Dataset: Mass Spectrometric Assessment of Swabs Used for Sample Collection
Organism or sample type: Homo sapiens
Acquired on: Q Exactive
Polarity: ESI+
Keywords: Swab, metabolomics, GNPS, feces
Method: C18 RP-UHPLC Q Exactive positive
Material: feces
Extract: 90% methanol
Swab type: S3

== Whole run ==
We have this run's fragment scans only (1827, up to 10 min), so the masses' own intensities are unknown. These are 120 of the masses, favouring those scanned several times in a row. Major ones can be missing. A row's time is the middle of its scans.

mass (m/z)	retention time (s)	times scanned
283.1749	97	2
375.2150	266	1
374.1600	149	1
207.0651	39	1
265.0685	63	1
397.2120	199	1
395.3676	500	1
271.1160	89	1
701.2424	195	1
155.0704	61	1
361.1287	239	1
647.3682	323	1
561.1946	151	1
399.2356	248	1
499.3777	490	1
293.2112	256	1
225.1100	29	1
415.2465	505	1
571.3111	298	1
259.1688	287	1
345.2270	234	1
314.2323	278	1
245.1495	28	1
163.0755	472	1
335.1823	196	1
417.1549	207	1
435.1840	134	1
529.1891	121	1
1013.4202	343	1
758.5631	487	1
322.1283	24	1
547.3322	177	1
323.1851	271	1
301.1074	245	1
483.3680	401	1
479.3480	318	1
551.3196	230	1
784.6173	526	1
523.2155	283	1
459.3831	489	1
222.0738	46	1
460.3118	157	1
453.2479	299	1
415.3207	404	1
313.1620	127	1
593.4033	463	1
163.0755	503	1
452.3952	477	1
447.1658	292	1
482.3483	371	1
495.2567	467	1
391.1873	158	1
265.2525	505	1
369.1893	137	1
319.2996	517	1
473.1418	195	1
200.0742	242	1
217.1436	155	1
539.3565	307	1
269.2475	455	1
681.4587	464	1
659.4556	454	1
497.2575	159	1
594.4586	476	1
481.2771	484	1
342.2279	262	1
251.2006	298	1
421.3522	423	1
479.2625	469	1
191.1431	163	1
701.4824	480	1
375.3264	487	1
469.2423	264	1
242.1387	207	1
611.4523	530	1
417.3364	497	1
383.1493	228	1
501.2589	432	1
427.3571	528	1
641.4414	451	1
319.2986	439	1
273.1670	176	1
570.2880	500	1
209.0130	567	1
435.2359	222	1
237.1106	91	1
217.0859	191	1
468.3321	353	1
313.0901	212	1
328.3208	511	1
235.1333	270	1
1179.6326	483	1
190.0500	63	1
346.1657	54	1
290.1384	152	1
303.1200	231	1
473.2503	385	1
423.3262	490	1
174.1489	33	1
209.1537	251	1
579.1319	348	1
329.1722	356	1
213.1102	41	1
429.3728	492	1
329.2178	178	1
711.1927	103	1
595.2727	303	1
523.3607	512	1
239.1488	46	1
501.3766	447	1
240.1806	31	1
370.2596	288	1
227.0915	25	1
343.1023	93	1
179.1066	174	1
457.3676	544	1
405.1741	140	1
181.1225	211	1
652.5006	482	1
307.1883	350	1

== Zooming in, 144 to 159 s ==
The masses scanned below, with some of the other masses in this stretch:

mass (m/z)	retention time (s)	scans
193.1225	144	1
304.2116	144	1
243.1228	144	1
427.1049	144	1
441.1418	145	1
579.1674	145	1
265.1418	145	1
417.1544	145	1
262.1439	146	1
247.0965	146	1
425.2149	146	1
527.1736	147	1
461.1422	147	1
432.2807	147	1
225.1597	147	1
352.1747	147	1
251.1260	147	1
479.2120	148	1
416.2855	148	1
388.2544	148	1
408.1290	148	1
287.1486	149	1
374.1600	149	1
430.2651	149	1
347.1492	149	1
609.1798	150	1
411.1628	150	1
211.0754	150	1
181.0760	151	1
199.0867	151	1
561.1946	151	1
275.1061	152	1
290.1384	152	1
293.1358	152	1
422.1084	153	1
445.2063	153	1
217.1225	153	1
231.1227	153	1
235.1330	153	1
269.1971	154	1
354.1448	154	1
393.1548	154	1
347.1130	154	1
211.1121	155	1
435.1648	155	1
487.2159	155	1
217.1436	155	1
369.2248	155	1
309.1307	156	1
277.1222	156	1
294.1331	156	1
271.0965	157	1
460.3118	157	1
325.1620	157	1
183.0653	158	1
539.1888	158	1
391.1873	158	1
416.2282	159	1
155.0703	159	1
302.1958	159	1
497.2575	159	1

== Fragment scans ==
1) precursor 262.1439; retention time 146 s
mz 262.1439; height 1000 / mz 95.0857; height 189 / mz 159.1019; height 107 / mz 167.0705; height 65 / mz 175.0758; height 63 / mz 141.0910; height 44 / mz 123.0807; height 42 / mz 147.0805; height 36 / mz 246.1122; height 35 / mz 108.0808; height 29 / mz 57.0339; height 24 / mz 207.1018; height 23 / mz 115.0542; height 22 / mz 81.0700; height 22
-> Ion formula C15H20NO3+; adduct and structure open.
Peaks:
262.1439 C15H20NO3+ precursor
246.1122 C14H16NO3+
207.1018 C12H15O3+
175.0758 C11H11O2+
167.0705 C9H11O3+
159.1019 C8H15O3+
147.0805 C10H11O+
141.0910 C8H13O2+
123.0807 C8H11O+
115.0542 C9H7+
108.0808 C7H10N+
95.0857 C7H11+
81.0700 C6H9+
57.0339 C3H5O+

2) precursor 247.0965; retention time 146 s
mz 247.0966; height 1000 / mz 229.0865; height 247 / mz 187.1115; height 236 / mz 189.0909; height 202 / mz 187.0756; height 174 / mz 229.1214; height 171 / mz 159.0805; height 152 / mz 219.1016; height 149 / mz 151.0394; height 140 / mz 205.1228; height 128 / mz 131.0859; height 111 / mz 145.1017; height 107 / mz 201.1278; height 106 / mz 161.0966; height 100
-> Ion formula C14H15O4+; adduct and structure open.
Peaks:
247.0966 C14H15O4+ precursor
229.0865 C14H13O3+
219.1016 C13H15O3+
189.0909 C12H13O2+
187.0756 C12H11O2+
161.0966 C11H13O+
159.0805 C11H11O+
151.0394 C8H7O3+
145.1017 C11H13+
131.0859 C10H11+

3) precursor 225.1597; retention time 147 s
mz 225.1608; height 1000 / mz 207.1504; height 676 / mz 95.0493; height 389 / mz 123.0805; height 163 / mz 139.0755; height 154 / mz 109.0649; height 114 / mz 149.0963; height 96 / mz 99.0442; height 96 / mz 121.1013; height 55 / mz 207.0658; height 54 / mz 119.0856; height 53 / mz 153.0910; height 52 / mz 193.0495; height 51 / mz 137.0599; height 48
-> C12H21N2O2+; most likely C12H20N2O2 as [M+H]+. No structure assigned.
Peaks:
225.1608 C12H21N2O2+ precursor
207.1504 C12H19N2O+
153.0910 C9H13O2+
149.0963 C10H13O+
139.0755 C8H11O2+
137.0599 C8H9O2+
123.0805 C8H11O+
119.0856 C9H11+
109.0649 C7H9O+
99.0442 C5H7O2+
95.0493 C6H7O+

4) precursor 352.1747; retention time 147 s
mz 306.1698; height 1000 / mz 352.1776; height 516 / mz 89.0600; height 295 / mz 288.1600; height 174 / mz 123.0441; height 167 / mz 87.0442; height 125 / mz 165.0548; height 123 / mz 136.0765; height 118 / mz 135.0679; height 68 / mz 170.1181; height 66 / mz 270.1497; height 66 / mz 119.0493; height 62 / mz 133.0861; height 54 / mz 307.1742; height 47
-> Ion formula probably C18H26NO6+.
Peaks:
352.1776 C18H26NO6+ precursor
306.1698 C17H24NO4+
288.1600 C17H22NO3+
270.1497 C17H20NO2+
170.1181 C9H16NO2+
165.0548 C9H9O3+
136.0765 C8H10NO+
123.0441 C7H7O2+
119.0493 C8H7O+
89.0600 C4H9O2+
87.0442 C4H7O2+

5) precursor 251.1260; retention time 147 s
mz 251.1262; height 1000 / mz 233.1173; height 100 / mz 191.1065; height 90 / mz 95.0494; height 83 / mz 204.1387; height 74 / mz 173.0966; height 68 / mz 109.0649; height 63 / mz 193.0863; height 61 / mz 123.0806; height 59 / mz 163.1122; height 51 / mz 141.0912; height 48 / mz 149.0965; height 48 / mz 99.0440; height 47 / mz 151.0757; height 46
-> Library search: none. Formula: undetermined. Fragments with one fitting formula: 141.0912 C8H13O2+, 123.0806 C8H11O+, 109.0649 C7H9O+, 99.0440 C5H7O2+, 95.0494 C6H7O+.

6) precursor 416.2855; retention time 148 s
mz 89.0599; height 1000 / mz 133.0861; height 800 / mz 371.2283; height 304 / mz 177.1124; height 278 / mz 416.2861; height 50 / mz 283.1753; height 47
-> C18H42NO9+; most likely C18H38O9 as [M+NH4]+. No structure assigned. Class: Organooxygen compounds.
Possible structures for C18H38O9 [M+NH4]+ (probability):
3,6,9,12,15,18,21,24-octaoxahexacosan-1-ol, CCOCCOCCOCCOCCOCCOCCOCCOCCO (0.41)
other (0.59)
Peaks:
416.2861 C18H42NO9+ precursor
371.2283 C16H35O9+
283.1753 C12H27O7+
177.1124 C8H17O4+
89.0599 C4H9O2+

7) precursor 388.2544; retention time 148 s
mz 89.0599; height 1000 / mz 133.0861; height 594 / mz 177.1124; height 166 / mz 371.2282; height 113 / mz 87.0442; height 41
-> [M+NH4]+ of C16H34O9, probably Octaethylene glycol, OCCOCCOCCOCCOCCOCCOCCOCCO. Class: Organooxygen compounds.
Possible structures for C16H34O9 [M+NH4]+ (probability):
Octaethylene glycol, OCCOCCOCCOCCOCCOCCOCCOCCO (0.79)
other (0.21)
Peaks:
371.2282 C16H35O9+
177.1124 C8H17O4+ (*CCOCCOCCOCCO)
89.0599 C4H9O2+ (*CCOCCO)
87.0442 C4H7O2+

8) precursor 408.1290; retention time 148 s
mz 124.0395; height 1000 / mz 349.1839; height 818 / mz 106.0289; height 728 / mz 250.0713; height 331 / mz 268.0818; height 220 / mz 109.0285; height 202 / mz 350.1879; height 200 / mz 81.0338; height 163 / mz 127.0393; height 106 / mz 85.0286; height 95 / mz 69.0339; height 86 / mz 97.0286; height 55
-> C19H22NO9+; most likely C19H21NO9 as [M+H]+. No structure assigned. Class: Organooxygen compounds.
Possible structures for C19H21NO9 [M+H]+ (probability):
COc1cc(O)ccc1OC1OC(COC(=O)c2cccnc2)C(O)C(O)C1O (in silico) (0.09)
COc1cc(OC2OC(COC(=O)c3cccnc3)C(O)C(O)C2O)ccc1O (in silico) (0.03)
other (0.88)
Peaks:
268.0818 C12H14NO6+
250.0713 C12H12NO5+
127.0393 C6H7O3+
124.0395 C6H6NO2+
109.0285 C6H5O2+
106.0289 C6H4NO+
97.0286 C5H5O2+
85.0286 C4H5O2+
81.0338 C5H5O+
69.0339 C4H5O+

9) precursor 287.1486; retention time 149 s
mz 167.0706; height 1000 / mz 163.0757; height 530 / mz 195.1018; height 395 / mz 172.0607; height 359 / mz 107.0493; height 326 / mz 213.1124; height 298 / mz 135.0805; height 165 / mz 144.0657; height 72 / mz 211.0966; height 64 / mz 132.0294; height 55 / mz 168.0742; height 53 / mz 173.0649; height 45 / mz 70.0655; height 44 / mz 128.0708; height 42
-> Tentatively COc1cc(CCCO)cc(OC)c1OC(CO)CO (C14H22O6, [M+H]+). Class: Benzene and substituted derivatives.
Possible structures for C14H22O6 [M+H]+ (probability):
COc1cc(CCCO)cc(OC)c1OC(CO)CO (0.65)
other (0.35)
Peaks:
213.1124 C11H17O4+
211.0966 C11H15O4+
195.1018 C11H15O3+
167.0706 C9H11O3+
135.0805 C9H11O+
107.0493 C7H7O+

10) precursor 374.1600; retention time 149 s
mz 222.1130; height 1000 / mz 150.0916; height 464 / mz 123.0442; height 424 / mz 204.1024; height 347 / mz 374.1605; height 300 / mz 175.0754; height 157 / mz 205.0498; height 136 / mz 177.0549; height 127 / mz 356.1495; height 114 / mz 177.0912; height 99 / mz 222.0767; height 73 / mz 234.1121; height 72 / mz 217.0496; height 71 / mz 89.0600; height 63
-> Ion formula C20H24NO6+; adduct and structure open.
Peaks:
374.1605 C20H24NO6+ precursor
356.1495 C20H22NO5+
234.1121 C13H16NO3+
222.1130 C12H16NO3+
222.0767 C11H12NO4+
217.0496 C12H9O4+
205.0498 C11H9O4+
204.1024 C12H14NO2+
177.0912 C11H13O2+
177.0549 C10H9O3+
175.0754 C11H11O2+
150.0916 C9H12NO+
123.0442 C7H7O2+
89.0600 C4H9O2+

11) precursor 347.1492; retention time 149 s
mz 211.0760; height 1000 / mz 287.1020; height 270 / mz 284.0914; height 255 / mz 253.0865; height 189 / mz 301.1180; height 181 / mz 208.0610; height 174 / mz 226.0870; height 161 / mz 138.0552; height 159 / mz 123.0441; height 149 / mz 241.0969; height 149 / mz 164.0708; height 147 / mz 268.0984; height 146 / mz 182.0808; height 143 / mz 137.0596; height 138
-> Likely calcium adduct ion: CaC13H27N2O6+.

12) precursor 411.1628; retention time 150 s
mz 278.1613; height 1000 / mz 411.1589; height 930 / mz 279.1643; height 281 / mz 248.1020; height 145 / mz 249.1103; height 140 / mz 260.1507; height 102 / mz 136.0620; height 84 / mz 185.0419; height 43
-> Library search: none. Formula: undetermined. Neutral losses: C6H10O5 to 249.1103. Fragments with one fitting formula: 136.0620 C5H6N5+.

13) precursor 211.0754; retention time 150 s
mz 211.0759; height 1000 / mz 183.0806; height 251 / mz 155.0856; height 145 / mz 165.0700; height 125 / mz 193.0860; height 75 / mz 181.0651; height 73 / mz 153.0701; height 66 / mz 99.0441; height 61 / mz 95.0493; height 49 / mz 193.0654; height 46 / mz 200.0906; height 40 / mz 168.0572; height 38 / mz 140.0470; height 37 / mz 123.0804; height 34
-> Ion formula C14H11O2+; adduct and structure open.
Peaks:
211.0759 C14H11O2+ precursor
193.0654 C14H9O+
183.0806 C13H11O+
181.0651 C13H9O+
168.0572 C12H8O+•
165.0700 C13H9+
155.0856 C12H11+
153.0701 C12H9+
95.0493 C6H7O+

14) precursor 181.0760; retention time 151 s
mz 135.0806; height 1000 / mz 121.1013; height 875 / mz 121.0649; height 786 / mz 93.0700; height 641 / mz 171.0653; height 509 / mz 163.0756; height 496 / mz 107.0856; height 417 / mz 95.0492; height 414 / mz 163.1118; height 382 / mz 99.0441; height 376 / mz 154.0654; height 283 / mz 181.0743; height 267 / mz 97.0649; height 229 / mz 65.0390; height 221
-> Ion formula C12H9N2+; adduct and structure open. A better scan would help confirm this. Much of the strong signal is not assigned to this ion.

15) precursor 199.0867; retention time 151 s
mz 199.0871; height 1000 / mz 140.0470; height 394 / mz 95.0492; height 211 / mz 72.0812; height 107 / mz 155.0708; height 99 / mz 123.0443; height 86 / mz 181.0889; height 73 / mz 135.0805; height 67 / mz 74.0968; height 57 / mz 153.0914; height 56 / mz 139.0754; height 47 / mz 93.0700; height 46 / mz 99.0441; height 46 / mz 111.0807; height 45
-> Ion formula C12H11N2O+; adduct and structure open. A better scan would help confirm this.

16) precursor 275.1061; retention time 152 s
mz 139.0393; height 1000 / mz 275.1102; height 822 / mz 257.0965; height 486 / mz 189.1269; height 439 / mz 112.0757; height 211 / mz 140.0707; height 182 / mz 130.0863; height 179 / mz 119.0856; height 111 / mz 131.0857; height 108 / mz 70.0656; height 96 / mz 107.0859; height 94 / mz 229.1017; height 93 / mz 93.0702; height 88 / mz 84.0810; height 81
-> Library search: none. Formula: undetermined. Neutral losses: H2O to 257.0965. Fragments with one fitting formula: 140.0707 C7H10NO2+, 139.0393 C7H7O3+, 131.0857 C10H11+, 130.0863 C6H12NO2+, 119.0856 C9H11+, 112.0757 C6H10NO+, 107.0859 C8H11+, 93.0702 C7H9+, 84.0810 C5H10N+, 70.0656 C4H8N+.

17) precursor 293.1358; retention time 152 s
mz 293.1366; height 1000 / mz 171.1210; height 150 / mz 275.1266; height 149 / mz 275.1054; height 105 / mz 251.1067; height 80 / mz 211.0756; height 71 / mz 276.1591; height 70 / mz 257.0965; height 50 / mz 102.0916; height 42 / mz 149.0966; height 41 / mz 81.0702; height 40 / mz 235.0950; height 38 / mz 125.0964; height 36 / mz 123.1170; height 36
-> Ion formula probably C14H22NaO5+. A better scan would help confirm this.

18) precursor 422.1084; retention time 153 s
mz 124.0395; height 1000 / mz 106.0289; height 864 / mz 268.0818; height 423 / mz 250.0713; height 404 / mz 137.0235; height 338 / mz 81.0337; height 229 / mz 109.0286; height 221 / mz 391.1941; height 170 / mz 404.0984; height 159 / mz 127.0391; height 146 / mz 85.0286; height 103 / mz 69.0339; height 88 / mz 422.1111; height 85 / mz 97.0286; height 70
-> C19H20NO10+; most likely C19H19NO10 as [M+H]+. No structure assigned.
Peaks:
422.1111 C19H20NO10+ precursor
404.0984 C19H18NO9+
268.0818 C12H14NO6+
250.0713 C12H12NO5+
137.0235 C7H5O3+
127.0391 C6H7O3+
124.0395 C6H6NO2+
109.0286 C6H5O2+
106.0289 C6H4NO+
97.0286 C5H5O2+
85.0286 C4H5O2+
81.0337 C5H5O+
69.0339 C4H5O+

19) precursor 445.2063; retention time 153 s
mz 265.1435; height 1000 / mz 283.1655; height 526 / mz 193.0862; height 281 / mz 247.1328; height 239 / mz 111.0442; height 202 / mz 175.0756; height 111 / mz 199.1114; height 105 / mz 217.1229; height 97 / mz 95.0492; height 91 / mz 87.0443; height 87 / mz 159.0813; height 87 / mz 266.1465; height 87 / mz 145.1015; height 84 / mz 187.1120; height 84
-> [M+H]+ of C21H32O10; a weak lead is dihydrophaseic acid 4-O-glucoside, CC(C=CC1(O)C2(C)COC1(C)CC(OC1OC(CO)C(O)C(O)C1O)C2)=CC(=O)O or something close to it.
Peaks:
265.1435 C15H21O4+
247.1328 C15H19O3+
217.1229 C14H17O2+
199.1114 C14H15O+
193.0862 C11H13O3+
187.1120 C13H15O+
175.0756 C11H11O2+
159.0813 C11H11O+
145.1015 C11H13+
111.0442 C6H7O2+
95.0492 C6H7O+
87.0443 C4H7O2+

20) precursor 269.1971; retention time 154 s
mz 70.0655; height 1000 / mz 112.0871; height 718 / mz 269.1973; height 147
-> Ion formula probably C13H25N4O2+.
Peaks:
269.1973 C13H25N4O2+ precursor
112.0871 C5H10N3+
70.0655 C4H8N+

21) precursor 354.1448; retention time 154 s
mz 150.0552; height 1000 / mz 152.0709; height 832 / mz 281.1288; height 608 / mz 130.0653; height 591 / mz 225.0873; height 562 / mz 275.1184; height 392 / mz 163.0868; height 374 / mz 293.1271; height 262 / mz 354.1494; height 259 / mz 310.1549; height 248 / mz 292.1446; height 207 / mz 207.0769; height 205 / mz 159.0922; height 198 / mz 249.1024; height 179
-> C19H20N3O4+; most likely C19H19N3O4 as [M+H]+. No structure assigned.
Possible structures for C19H19N3O4 [M+H]+ (probability):
Cc1ncc(CO)c(C2NC(C(=O)O)Cc3c2[nH]c2ccccc32)c1O (0.46)
Cc1ncc(CO)c(C=NC(Cc2c[nH]c3ccccc23)C(=O)O)c1O (0.09)
O=C(O)C1=CC(=CC=NC(Cc2c[nH]c3ccccc23)C(=O)O)CCN1 (0.03)
other (0.42)
Peaks:
354.1494 C19H20N3O4+ precursor
310.1549 C18H20N3O2+
292.1446 C18H18N3O+
281.1288 C17H17N2O2+
275.1184 C18H15N2O+
249.1024 C16H13N2O+
225.0873 C10H13N2O4+
207.0769 C10H11N2O3+
163.0868 C9H11N2O+
159.0922 C10H11N2+
152.0709 C8H10NO2+
150.0552 C8H8NO2+
130.0653 C9H8N+

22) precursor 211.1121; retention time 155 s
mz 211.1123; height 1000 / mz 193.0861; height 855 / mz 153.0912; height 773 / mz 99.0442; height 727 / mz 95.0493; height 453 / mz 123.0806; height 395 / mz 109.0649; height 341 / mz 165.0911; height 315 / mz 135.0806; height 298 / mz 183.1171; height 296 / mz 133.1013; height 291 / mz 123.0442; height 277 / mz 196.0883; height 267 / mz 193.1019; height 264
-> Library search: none. Formula: undetermined. Neutral losses: H2O to 193.1019, CO to 183.1171.

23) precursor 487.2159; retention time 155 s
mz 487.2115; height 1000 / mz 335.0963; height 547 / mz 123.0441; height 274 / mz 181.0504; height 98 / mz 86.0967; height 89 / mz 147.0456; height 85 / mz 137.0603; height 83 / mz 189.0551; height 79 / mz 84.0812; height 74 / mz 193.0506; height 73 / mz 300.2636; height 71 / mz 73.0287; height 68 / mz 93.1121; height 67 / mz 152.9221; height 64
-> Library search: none. Formula: undetermined. Fragments with one fitting formula: 137.0603 C8H9O2+, 123.0441 C7H7O2+, 86.0967 C5H12N+, 84.0812 C5H10N+, 73.0287 C3H5O2+.

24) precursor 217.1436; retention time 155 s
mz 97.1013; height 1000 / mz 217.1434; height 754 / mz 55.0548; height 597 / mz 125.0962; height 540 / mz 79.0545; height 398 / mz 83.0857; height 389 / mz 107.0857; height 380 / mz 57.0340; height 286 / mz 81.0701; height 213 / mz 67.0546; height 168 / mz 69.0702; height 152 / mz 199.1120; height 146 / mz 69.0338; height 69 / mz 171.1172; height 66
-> A weak lead: MG 8:0;O, C11H22O5, [M+H-H2O]+.
Peaks:
217.1434 C11H21O4+ precursor
107.0857 C8H11+
97.1013 C7H13+
83.0857 C6H11+
81.0701 C6H9+
79.0545 C6H7+
69.0702 C5H9+
69.0338 C4H5O+
67.0546 C5H7+
57.0340 C3H5O+
55.0548 C4H7+

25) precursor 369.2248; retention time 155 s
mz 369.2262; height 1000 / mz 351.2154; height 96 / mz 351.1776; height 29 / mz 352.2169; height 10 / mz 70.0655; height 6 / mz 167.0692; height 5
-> C18H34NaO6+; most likely C18H34O6 as [M+Na]+. No structure assigned.
Possible structures for C18H34O6 [M+Na]+ (probability):
Phloionic acid, O=C(O)CCCCCCCC(O)C(O)CCCCCCCC(=O)O (0.14)
13-(2,3-dihydroxycyclopentyl)-6,7-dihydroxytridecanoic acid, O=C(O)CCCCC(O)C(O)CCCCCCC1CCC(O)C1O (0.03)
other (0.83)
Peaks:
369.2262 C18H34NaO6+ precursor
351.2154 C18H32NaO5+

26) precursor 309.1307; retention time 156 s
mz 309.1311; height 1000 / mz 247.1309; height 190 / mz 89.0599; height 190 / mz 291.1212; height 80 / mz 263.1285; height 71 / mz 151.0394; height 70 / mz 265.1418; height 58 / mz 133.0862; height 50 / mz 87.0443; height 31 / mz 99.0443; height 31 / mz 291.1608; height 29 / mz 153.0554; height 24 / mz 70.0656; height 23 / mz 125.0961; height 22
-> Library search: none. Formula: undetermined. Neutral losses: H2O to 291.1212, CO2 to 265.1418. Fragments with one fitting formula: 153.0554 C8H9O3+, 99.0443 C5H7O2+, 89.0599 C4H9O2+, 87.0443 C4H7O2+, 70.0656 C4H8N+.

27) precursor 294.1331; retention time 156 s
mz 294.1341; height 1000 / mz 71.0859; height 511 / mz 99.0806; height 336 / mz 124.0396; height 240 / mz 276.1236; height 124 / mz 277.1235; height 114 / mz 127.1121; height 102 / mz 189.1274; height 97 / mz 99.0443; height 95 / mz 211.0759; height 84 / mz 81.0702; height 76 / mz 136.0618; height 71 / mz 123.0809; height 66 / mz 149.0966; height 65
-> C15H20NO5+; most likely C15H19NO5 as [M+H]+. No structure assigned.
Peaks:
294.1341 C15H20NO5+ precursor
276.1236 C15H18NO4+
211.0759 C14H11O2+
189.1274 C13H17O+
149.0966 C10H13O+
127.1121 C8H15O+
124.0396 C6H6NO2+
123.0809 C8H11O+
99.0806 C6H11O+
99.0443 C5H7O2+
81.0702 C6H9+
71.0859 C5H11+

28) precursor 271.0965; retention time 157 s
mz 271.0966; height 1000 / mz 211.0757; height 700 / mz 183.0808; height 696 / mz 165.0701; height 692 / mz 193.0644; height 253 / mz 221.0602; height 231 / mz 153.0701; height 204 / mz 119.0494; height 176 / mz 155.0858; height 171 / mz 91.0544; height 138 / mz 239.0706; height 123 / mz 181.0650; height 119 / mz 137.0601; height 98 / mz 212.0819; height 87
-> [M+H]+ of C16H14O4; a weak lead is COc1cc(C=Cc2ccc(O)c(C=O)c2)ccc1O or something close to it. Class: Stilbenes.
Possible structures for C16H14O4 [M+H]+ (probability):
COc1cc(C=Cc2ccc(O)c(C=O)c2)ccc1O (0.12)
COc1cc(C=Cc2ccc(O)cc2)cc(C=O)c1O (in silico) (0.05)
other (0.83)
Peaks:
271.0966 C16H15O4+ precursor
239.0706 C15H11O3+
221.0602 C15H9O2+
211.0757 C14H11O2+
193.0644 C14H9O+
183.0808 C13H11O+
181.0650 C13H9O+
165.0701 C13H9+
155.0858 C12H11+
153.0701 C12H9+
137.0601 C8H9O2+
119.0494 C8H7O+
91.0544 C7H7+

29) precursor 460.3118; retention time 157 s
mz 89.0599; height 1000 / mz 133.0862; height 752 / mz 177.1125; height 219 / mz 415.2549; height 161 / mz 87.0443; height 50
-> Tentatively PEG-10EO, CCOCCOCCOCCOCCOCCOCCOCCOCCOCCO (C20H42O10, [M+NH4]+). Class: Organooxygen compounds.
Possible structures for C20H42O10 [M+NH4]+ (probability):
PEG-10EO, CCOCCOCCOCCOCCOCCOCCOCCOCCOCCO (0.55)
other (0.45)
Peaks:
415.2549 C18H39O10+
177.1125 C8H17O4+
89.0599 C4H9O2+
87.0443 C4H7O2+

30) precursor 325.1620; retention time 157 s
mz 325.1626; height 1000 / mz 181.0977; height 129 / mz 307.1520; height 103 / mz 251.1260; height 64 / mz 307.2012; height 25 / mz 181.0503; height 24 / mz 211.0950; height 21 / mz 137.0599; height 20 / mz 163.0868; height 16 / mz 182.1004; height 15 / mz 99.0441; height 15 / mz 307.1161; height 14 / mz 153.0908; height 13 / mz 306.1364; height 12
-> C15H26NaO6+; most likely C15H26O6 as [M+Na]+. No structure assigned. A better scan would help confirm this.
Peaks:
325.1626 C15H26NaO6+ precursor
307.1520 C15H24NaO5+
251.1260 C12H20NaO4+
211.0950 C9H16NaO4+
153.0908 C9H13O2+
137.0599 C8H9O2+
99.0441 C5H7O2+

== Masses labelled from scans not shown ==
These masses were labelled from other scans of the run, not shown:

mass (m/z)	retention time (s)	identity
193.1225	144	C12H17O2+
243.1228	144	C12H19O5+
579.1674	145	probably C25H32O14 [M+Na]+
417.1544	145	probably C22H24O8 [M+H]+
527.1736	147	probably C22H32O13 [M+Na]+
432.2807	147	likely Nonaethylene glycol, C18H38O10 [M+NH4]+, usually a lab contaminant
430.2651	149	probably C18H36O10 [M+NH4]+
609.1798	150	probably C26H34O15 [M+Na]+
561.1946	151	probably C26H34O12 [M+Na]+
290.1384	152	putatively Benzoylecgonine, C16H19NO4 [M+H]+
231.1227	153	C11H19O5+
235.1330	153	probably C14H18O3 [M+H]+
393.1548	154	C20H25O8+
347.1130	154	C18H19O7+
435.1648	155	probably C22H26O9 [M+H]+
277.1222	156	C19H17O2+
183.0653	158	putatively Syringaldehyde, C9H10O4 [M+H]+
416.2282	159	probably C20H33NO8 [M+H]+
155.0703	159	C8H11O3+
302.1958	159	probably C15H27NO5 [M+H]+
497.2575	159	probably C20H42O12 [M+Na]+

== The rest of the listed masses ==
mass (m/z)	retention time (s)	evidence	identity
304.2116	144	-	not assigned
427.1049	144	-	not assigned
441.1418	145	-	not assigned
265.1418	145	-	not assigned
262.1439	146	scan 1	C15H20NO3+
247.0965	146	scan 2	C14H15O4+
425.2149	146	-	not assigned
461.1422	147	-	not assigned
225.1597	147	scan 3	probably C12H20N2O2 [M+H]+
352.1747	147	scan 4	tentatively C18H26NO6+
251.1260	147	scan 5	not assigned
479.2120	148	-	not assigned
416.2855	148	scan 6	probably C18H38O9 [M+NH4]+
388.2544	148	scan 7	likely Octaethylene glycol, C16H34O9 [M+NH4]+, usually a lab contaminant
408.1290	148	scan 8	probably C19H21NO9 [M+H]+
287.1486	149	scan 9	tentatively COc1cc(CCCO)cc(OC)c1OC(CO)CO, C14H22O6 [M+H]+
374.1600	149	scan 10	C20H24NO6+
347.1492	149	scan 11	probably a calcium adduct ion
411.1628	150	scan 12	not assigned
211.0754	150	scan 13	C14H11O2+
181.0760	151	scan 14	probably C12H9N2+ (the spectrum may be mixed)
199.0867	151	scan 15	probably C12H11N2O+
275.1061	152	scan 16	not assigned
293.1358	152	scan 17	tentatively C14H22NaO5+
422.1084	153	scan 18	probably C19H19NO10 [M+H]+
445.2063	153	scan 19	tentatively dihydrophaseic acid 4-O-glucoside or an isomer, C21H32O10 [M+H]+
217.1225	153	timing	probably [M+H-H2O]+ of the molecule that gives 235.1330 (C14H18O3)
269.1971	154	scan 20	tentatively C13H25N4O2+
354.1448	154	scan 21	probably C19H19N3O4 [M+H]+
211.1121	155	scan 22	not assigned
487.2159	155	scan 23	not assigned
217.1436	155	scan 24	tentatively MG 8:0;O, C11H22O5 [M+H-H2O]+
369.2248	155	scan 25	probably C18H34O6 [M+Na]+
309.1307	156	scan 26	not assigned
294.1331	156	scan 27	probably C15H19NO5 [M+H]+
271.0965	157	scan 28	tentatively COc1cc(C=Cc2ccc(O)c(C=O)c2)ccc1O or an isomer, C16H14O4 [M+H]+
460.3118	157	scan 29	tentatively PEG-10EO, C20H42O10 [M+NH4]+, usually a lab contaminant
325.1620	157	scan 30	probably C15H26O6 [M+Na]+
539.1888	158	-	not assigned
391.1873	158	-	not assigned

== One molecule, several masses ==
- At 153 s, 2 masses probably come from one molecule, C14H18O3: 235.1330 [M+H]+ and 217.1225 [M+H-H2O]+.